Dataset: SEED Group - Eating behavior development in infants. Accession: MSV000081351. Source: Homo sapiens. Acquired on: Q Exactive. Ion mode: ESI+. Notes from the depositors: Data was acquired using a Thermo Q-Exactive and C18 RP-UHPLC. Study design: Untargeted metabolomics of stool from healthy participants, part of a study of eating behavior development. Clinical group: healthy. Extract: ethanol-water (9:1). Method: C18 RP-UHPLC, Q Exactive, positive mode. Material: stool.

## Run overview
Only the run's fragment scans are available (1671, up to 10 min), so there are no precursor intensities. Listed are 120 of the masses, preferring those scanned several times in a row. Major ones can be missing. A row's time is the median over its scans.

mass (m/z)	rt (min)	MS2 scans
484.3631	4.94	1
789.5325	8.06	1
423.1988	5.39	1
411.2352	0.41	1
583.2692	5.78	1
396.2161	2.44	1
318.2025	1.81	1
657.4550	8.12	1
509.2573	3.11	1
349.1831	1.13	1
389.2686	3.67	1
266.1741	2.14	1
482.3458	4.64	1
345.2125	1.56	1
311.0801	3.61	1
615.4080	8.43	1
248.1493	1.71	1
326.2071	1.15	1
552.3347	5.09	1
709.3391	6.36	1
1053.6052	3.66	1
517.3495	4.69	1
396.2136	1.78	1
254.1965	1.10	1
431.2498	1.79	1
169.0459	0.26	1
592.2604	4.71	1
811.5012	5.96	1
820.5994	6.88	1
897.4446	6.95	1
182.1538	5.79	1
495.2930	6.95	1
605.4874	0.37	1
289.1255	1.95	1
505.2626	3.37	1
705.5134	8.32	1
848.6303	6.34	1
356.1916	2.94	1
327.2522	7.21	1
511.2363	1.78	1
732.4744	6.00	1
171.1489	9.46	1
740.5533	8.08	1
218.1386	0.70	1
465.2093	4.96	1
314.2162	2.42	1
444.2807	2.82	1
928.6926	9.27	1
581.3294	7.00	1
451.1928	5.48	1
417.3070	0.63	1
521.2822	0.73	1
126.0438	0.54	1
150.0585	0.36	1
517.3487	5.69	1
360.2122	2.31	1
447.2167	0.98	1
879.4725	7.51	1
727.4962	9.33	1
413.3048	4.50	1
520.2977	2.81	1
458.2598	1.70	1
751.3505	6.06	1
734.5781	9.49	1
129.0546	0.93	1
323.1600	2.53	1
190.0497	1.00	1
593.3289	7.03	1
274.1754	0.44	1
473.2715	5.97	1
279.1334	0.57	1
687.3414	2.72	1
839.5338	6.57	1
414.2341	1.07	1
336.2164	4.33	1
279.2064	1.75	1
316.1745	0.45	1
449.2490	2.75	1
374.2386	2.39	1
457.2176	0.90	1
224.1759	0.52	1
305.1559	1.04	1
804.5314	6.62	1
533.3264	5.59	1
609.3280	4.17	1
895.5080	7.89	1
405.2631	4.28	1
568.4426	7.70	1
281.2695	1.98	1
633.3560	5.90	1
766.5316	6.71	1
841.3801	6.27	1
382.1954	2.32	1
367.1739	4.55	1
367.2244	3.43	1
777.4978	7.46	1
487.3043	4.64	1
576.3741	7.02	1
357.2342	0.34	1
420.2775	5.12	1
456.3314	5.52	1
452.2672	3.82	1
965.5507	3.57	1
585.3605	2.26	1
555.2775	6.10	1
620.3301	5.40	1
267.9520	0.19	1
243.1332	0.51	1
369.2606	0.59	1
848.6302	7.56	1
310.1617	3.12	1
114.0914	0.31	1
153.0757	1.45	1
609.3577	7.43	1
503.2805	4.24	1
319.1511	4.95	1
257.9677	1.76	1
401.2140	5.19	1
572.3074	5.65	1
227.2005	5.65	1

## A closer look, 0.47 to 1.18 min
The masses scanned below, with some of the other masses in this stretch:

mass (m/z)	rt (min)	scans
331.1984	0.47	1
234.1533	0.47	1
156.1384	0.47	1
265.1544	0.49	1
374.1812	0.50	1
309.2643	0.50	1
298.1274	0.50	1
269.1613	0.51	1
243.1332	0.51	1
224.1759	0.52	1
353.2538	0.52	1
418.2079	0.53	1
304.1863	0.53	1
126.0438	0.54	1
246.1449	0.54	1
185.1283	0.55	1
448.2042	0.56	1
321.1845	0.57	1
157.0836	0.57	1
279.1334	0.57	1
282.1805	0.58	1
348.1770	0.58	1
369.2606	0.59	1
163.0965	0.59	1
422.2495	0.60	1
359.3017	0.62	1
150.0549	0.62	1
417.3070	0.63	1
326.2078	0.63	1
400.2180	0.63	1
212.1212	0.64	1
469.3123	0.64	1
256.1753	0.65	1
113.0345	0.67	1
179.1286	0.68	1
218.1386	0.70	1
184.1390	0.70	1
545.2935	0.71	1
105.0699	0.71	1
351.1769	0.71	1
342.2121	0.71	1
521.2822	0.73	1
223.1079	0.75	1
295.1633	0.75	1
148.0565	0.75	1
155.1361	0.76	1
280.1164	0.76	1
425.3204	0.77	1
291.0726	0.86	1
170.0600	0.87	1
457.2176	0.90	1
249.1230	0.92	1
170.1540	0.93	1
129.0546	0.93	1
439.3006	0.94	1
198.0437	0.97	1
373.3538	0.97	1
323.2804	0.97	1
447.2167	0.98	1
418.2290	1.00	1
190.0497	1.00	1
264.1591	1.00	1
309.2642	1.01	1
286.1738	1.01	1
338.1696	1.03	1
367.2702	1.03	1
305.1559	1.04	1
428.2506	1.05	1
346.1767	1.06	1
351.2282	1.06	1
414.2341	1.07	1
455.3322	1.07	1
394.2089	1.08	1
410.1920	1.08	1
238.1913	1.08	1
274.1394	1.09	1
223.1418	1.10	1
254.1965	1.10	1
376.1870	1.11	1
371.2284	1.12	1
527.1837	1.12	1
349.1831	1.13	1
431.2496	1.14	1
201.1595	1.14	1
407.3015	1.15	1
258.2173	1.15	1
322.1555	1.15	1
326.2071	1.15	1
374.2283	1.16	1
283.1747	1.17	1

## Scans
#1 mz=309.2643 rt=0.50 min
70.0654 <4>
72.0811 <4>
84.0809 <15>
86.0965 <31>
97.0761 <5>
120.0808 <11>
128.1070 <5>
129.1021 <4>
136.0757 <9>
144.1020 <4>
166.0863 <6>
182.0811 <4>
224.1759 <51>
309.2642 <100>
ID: Fragments with one fitting formula: 120.0808 C8H10N+, 97.0761 C5H9N2+, 86.0965 C5H12N+, 84.0809 C5H10N+, 72.0811 C4H10N+.

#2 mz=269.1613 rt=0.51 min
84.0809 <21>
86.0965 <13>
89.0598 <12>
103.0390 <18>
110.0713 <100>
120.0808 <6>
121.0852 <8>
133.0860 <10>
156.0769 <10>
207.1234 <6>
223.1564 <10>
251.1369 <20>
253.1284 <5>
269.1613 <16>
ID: [M+H]+ of C12H20N4O3; probably Histidinyl-Isoleucine, CCC(C)C(NC(=O)C(N)Cc1c[nH]cn1)C(=O)O or a near isomer. Class: Carboxylic acids and derivatives.
Chance of each structure for C12H20N4O3 [M+H]+:
Histidinyl-Isoleucine, CCC(C)C(NC(=O)C(N)Cc1c[nH]cn1)C(=O)O, p=16%
Histidinyl-Leucine, CC(C)CC(NC(=O)C(N)Cc1c[nH]cn1)C(=O)O, p=13%
none of these, p=71%

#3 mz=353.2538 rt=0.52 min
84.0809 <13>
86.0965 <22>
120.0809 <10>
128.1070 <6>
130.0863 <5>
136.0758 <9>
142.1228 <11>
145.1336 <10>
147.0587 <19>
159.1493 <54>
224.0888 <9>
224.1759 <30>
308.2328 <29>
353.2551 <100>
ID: Tentative formulas, best first: C18H33N4O3+ 0.25. Losses from the precursor: CH3NO to 308.2328. Fragments with one fitting formula: 120.0809 C8H10N+, 86.0965 C5H12N+, 84.0809 C5H10N+.

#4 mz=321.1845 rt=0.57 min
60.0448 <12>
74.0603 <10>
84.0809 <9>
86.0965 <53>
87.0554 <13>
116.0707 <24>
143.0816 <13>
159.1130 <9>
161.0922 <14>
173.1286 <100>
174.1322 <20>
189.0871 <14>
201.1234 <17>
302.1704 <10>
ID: Tentative formulas, best first: C14H29N2O4S+ 0.78. If right, neutral C14H28N2O4S, [M+H]+. Fragments with one fitting formula: 143.0816 C6H11N2O2+, 116.0707 C5H10NO2+, 87.0554 C3H7N2O+, 86.0965 C5H12N+, 60.0448 C2H6NO+.

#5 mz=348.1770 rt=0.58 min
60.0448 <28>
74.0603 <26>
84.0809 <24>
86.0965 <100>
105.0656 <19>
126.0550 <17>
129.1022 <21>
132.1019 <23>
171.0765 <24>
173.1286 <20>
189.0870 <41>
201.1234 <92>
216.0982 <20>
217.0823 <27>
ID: Ion C14H26N3O7+, likely [M+H]+ of C14H25N3O7; structure open. This scan alone may not settle the call.
Chance of each structure for C14H25N3O7 [M+H]+:
Leu-Ser-Glu, CC(C)CC(N)C(=O)NC(CO)C(=O)NC(CCC(=O)O)C(=O)O, p=12%
none of these, p=88%

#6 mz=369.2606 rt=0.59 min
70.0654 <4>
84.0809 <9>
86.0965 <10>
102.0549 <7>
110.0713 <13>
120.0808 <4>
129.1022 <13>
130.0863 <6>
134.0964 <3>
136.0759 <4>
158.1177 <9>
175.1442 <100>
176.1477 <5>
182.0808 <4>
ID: Fragments with one fitting formula: 102.0549 C4H8NO2+, 86.0965 C5H12N+, 84.0809 C5H10N+.

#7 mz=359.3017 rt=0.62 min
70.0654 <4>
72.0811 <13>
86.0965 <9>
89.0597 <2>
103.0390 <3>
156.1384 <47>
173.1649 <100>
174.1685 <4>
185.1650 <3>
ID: Tentative formulas, best first: C18H39N4O3+ 0.58. If right, neutral C18H38N4O3, [M+H]+. Fragments with one fitting formula: 86.0965 C5H12N+, 72.0811 C4H10N+.

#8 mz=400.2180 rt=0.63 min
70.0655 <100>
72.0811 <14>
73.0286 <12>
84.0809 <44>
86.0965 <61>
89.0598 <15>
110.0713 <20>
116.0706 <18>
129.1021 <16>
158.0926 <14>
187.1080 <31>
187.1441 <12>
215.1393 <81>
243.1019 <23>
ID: Tentative composition C16H34NO10+. Another ion of the same compound would help confirm this.

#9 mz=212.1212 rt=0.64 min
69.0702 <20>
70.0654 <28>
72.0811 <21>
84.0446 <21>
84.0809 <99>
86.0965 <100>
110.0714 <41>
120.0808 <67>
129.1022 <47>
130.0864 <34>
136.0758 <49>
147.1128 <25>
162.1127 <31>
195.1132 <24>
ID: Tentative composition C10H18N3S+.

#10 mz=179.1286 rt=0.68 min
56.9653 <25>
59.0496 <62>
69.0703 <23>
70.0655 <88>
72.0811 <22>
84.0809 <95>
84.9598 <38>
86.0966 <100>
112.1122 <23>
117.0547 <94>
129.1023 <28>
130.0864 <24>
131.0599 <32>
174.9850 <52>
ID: Fragments with one fitting formula: 112.1122 C7H14N+, 86.0966 C5H12N+, 84.0809 C5H10N+, 70.0655 C4H8N+, 59.0496 C3H7O+.

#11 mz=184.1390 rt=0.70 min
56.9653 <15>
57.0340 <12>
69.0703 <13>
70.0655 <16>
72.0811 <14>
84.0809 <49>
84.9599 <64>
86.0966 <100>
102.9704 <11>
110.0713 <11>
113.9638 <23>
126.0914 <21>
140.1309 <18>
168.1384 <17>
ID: No annotation.

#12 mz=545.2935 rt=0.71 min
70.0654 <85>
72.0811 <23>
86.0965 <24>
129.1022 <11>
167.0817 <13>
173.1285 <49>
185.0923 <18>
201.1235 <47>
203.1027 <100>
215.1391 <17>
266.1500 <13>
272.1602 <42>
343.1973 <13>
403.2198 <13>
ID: Ion C23H41N6O9+, likely [M+H]+ of C23H40N6O9; structure open. Class: Polypeptides.
Chance of each structure for C23H40N6O9 [M+H]+:
CC(NC(=O)C(NC(=O)C(N)C(C)O)C(C)C)C(=O)NC(C)C(=O)N1CCCC1C(=O)NC(CO)C(=O)O, p=46%
none of these, p=54%

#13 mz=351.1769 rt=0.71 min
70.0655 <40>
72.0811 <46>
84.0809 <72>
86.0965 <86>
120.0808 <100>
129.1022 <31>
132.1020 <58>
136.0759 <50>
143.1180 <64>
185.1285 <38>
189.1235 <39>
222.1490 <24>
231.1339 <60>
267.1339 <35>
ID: Ion C14H27N2O8+, likely [M+H]+ of C14H26N2O8; structure open. Class: Carboxylic acids and derivatives. This scan alone may not settle the call.

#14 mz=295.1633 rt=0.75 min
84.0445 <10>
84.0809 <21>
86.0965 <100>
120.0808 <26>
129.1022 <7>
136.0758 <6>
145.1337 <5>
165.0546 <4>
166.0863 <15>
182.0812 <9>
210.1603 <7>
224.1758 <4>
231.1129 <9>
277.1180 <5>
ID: [M+H]+ of C15H22N2O4; a weak lead is H-Leu-Tyr-OH, CC(C)CC(N)C(=O)NC(Cc1ccc(O)cc1)C(=O)O or something close to it. Class: Carboxylic acids and derivatives.

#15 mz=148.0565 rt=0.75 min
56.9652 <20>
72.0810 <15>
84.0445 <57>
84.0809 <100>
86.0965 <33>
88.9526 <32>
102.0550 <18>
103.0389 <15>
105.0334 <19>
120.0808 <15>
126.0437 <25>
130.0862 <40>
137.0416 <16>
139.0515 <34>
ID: No confident match or formula.

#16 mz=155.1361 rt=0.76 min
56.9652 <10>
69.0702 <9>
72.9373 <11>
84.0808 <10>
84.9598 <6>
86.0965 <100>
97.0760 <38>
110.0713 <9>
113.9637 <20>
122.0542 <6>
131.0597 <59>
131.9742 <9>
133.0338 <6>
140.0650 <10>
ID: No confident match or formula.

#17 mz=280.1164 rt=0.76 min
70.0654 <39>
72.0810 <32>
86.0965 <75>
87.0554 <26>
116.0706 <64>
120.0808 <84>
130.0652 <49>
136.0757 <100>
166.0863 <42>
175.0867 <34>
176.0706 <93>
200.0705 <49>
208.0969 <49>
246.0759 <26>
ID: Tentative composition C14H18NO5+.

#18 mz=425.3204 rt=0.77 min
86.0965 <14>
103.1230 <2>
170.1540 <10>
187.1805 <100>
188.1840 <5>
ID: Tentative formulas, best first: C20H45N2O7+ 0.08. Fragments with one fitting formula: 86.0965 C5H12N+.

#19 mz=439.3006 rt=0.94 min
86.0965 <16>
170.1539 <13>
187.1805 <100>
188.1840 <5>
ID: Tentative formulas, best first: C20H43N2O8+ 0.19. Fragments with one fitting formula: 86.0965 C5H12N+.

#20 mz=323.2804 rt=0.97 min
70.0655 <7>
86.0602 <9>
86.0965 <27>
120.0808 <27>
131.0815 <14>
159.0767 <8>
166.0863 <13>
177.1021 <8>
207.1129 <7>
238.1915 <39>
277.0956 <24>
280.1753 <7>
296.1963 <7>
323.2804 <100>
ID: Fragments with one fitting formula: 120.0808 C8H10N+, 86.0965 C5H12N+, 86.0602 C4H8NO+, 70.0655 C4H8N+.

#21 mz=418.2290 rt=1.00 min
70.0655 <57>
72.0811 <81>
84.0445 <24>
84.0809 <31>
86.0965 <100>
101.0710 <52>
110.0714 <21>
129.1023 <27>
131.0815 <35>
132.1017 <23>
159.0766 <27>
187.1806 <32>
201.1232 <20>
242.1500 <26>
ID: Fragments with one fitting formula: 131.0815 C5H11N2O2+, 101.0710 C4H9N2O+, 86.0965 C5H12N+, 72.0811 C4H10N+, 70.0655 C4H8N+.

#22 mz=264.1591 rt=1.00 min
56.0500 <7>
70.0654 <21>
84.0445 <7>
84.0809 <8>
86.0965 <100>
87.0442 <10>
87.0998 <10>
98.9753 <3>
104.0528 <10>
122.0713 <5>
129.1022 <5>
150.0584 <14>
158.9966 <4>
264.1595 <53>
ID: Tentative formulas, best first: C15H22NO3+ 0.21. Fragments with one fitting formula: 87.0442 C4H7O2+, 86.0965 C5H12N+, 84.0809 C5H10N+, 84.0445 C4H6NO+, 70.0654 C4H8N+.

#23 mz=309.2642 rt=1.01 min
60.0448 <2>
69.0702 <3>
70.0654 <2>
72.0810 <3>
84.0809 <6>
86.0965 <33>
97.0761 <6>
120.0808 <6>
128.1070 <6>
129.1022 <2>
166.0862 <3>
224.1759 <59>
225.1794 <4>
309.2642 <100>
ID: Tentative formulas, best first: C17H33N4O+ 0.09. Fragments with one fitting formula: 120.0808 C8H10N+, 97.0761 C5H9N2+, 86.0965 C5H12N+, 84.0809 C5H10N+, 72.0810 C4H10N+.

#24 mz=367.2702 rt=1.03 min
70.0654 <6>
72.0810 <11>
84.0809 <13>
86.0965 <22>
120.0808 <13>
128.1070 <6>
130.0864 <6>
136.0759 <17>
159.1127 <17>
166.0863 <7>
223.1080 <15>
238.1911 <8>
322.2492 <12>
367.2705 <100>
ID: Tentative formulas, best first: C19H35N4O3+ 0.33. Losses from the precursor: CH3NO to 322.2492. Fragments with one fitting formula: 120.0808 C8H10N+, 86.0965 C5H12N+, 84.0809 C5H10N+, 72.0810 C4H10N+, 70.0654 C4H8N+.

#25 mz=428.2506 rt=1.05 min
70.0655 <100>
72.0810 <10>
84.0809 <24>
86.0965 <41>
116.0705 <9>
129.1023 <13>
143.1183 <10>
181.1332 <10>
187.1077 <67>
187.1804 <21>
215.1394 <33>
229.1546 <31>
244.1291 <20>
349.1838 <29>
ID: Tentative formulas, best first: C19H34N5O6+ 0.12. Fragments with one fitting formula: 143.1183 C7H15N2O+, 86.0965 C5H12N+, 84.0809 C5H10N+, 72.0810 C4H10N+, 70.0655 C4H8N+.

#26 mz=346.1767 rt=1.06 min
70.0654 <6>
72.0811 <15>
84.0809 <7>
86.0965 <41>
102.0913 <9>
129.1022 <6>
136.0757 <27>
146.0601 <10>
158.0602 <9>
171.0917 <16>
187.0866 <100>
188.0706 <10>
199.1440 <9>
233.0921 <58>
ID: Ion C18H24N3O4+, likely [M+H]+ of C18H23N3O4; structure open. Class: Carboxylic acids and derivatives. This scan alone may not settle the call.

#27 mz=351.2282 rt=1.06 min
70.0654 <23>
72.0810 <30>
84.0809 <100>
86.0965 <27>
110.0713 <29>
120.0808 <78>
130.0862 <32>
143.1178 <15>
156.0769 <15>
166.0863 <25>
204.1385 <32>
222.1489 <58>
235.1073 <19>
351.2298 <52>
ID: Tentative formulas, best first: C19H31N2O4+ 0.24. Fragments with one fitting formula: 120.0808 C8H10N+, 86.0965 C5H12N+, 84.0809 C5H10N+, 72.0810 C4H10N+, 70.0654 C4H8N+.

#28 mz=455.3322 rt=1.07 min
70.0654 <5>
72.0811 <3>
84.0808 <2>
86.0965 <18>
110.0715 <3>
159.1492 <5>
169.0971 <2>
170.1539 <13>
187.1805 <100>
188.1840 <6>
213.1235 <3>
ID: Tentative formulas, best first: C21H47N2O8+ 0.14. Fragments with one fitting formula: 86.0965 C5H12N+.

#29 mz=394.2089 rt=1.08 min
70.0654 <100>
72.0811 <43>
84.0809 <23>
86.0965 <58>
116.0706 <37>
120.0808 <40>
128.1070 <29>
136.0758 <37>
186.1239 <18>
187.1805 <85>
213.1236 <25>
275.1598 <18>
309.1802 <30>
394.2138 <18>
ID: Fragments with one fitting formula: 120.0808 C8H10N+, 116.0706 C5H10NO2+, 86.0965 C5H12N+, 72.0811 C4H10N+, 70.0654 C4H8N+.

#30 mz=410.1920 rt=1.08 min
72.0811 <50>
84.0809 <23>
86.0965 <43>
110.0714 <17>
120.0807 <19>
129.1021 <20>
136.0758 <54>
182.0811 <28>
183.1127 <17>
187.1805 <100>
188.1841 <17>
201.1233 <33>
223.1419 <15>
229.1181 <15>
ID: [M+H]+ of C19H27N3O7; a weak lead is Glu-Val-Tyr, CC(C)C(NC(=O)C(N)CCC(=O)O)C(=O)NC(Cc1ccc(O)cc1)C(=O)O or something close to it.

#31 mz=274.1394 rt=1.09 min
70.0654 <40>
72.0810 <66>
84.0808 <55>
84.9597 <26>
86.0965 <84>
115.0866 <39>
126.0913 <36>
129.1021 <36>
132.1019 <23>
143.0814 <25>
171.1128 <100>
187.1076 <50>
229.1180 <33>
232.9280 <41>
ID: Ion C11H20N3O5+, likely [M+H]+ of C11H19N3O5; structure open.

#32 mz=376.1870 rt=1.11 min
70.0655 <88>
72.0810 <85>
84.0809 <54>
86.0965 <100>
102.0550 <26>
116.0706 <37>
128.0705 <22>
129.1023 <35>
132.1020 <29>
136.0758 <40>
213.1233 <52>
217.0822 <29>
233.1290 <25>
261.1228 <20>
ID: Ion C19H26N3O5+, likely [M+H]+ of C19H25N3O5; structure open. This scan alone may not settle the call.
Chance of each structure for C19H25N3O5 [M+H]+:
Tyr-Pro-Pro, NC(Cc1ccc(O)cc1)C(=O)N1CCCC1C(=O)N1CCCC1C(=O)O, p=14%
Pro-Tyr-Pro, O=C(NC(Cc1ccc(O)cc1)C(=O)N1CCCC1C(=O)O)C1CCCN1, p=6%
none of these, p=80%

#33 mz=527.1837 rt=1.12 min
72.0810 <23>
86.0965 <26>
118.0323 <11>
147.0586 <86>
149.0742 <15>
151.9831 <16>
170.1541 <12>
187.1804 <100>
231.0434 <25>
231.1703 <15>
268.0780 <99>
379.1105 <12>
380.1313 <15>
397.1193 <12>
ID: Ion C19H35N4O9S2+, likely [M+H]+ of C19H34N4O9S2; structure open.
Chance of each structure for C19H34N4O9S2 [M+H]+:
CC(C)(CO)C(O)C(=O)NCCC(=O)NCCSSCC(NC(=O)CCC(N)C(=O)O)C(=O)O (in silico), p=13%
none of these, p=87%

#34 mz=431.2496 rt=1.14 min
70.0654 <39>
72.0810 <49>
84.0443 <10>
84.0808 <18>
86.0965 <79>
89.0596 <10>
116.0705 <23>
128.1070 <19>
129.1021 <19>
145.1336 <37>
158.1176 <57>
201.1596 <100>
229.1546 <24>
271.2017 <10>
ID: Tentative composition C19H35N4O7+. This scan alone may not settle the call.

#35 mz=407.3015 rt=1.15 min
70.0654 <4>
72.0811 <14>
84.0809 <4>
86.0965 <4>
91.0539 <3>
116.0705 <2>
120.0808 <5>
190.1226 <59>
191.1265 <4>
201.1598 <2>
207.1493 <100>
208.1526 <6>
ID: Tentative composition C22H39N4O3+.

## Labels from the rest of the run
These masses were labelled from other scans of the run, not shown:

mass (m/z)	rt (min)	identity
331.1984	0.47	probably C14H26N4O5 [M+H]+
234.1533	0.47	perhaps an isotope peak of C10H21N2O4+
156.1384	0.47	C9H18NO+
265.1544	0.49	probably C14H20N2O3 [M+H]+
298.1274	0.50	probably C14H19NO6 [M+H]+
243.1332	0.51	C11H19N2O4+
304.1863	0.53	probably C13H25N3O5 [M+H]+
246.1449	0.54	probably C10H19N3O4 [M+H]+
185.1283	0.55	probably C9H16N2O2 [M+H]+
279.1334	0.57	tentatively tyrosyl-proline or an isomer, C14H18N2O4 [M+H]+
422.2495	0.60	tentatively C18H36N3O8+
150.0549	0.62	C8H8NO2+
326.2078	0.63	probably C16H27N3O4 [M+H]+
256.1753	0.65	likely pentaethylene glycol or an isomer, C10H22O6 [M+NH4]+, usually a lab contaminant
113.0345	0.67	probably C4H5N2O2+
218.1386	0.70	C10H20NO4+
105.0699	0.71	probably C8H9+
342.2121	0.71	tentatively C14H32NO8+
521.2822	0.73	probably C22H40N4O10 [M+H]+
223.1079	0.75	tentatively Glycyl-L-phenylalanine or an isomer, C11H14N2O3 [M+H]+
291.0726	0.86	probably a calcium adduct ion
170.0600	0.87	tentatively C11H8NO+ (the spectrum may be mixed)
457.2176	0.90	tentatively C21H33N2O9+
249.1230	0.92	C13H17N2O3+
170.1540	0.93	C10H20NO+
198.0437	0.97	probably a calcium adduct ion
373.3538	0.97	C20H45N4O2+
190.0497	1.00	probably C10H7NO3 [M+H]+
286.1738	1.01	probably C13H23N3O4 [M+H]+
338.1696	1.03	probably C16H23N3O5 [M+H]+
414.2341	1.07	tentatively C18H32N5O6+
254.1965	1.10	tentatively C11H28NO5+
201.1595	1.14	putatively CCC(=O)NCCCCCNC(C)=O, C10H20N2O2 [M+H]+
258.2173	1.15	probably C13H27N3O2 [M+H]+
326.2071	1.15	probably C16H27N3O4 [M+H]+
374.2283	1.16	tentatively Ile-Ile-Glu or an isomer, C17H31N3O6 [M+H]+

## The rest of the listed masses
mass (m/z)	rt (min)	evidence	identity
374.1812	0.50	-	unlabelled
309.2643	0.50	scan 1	unlabelled
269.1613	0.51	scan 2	likely Histidinyl-Isoleucine or an isomer, C12H20N4O3 [M+H]+
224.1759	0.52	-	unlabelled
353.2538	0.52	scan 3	unlabelled
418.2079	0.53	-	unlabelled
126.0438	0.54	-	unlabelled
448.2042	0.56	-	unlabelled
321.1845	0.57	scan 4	unlabelled
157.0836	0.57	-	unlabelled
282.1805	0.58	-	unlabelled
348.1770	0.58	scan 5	probably C14H25N3O7 [M+H]+
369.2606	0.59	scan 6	unlabelled
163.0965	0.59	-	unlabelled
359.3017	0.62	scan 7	unlabelled
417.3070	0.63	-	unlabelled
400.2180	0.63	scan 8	tentatively C16H34NO10+
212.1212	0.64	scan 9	tentatively C10H18N3S+
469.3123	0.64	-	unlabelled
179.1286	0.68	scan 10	unlabelled
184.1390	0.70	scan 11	unlabelled
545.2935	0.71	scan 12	probably C23H40N6O9 [M+H]+
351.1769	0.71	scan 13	probably C14H26N2O8 [M+H]+
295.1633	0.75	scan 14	tentatively H-Leu-Tyr-OH or an isomer, C15H22N2O4 [M+H]+
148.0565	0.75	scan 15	unlabelled
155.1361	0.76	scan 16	unlabelled
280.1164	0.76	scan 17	tentatively C14H18NO5+
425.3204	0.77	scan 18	unlabelled
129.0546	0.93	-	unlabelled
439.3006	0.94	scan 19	unlabelled
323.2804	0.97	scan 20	unlabelled
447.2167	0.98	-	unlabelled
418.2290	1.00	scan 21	unlabelled
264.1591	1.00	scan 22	unlabelled
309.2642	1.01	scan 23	unlabelled
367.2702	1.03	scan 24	unlabelled
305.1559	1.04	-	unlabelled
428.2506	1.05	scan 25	unlabelled
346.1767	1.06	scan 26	probably C18H23N3O4 [M+H]+
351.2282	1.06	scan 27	unlabelled
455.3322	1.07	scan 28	unlabelled
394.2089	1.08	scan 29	unlabelled
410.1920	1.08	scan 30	tentatively Glu-Val-Tyr or an isomer, C19H27N3O7 [M+H]+
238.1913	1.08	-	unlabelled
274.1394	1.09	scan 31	probably C11H19N3O5 [M+H]+
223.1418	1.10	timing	probably [M+Na]+ of the molecule that gives 201.1595 (putatively CCC(=O)NCCCCCNC(C)=O)
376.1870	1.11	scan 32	probably C19H25N3O5 [M+H]+
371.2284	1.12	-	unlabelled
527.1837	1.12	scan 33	probably C19H34N4O9S2 [M+H]+
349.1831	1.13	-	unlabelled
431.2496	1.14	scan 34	tentatively C19H35N4O7+
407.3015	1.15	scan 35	tentatively C22H39N4O3+
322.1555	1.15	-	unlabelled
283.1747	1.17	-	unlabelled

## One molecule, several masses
- At 1.14 min, 2 masses probably come from one molecule, putatively CCC(=O)NCCCCCNC(C)=O (C10H20N2O2): 201.1595 [M+H]+ and 223.1418 [M+Na]+.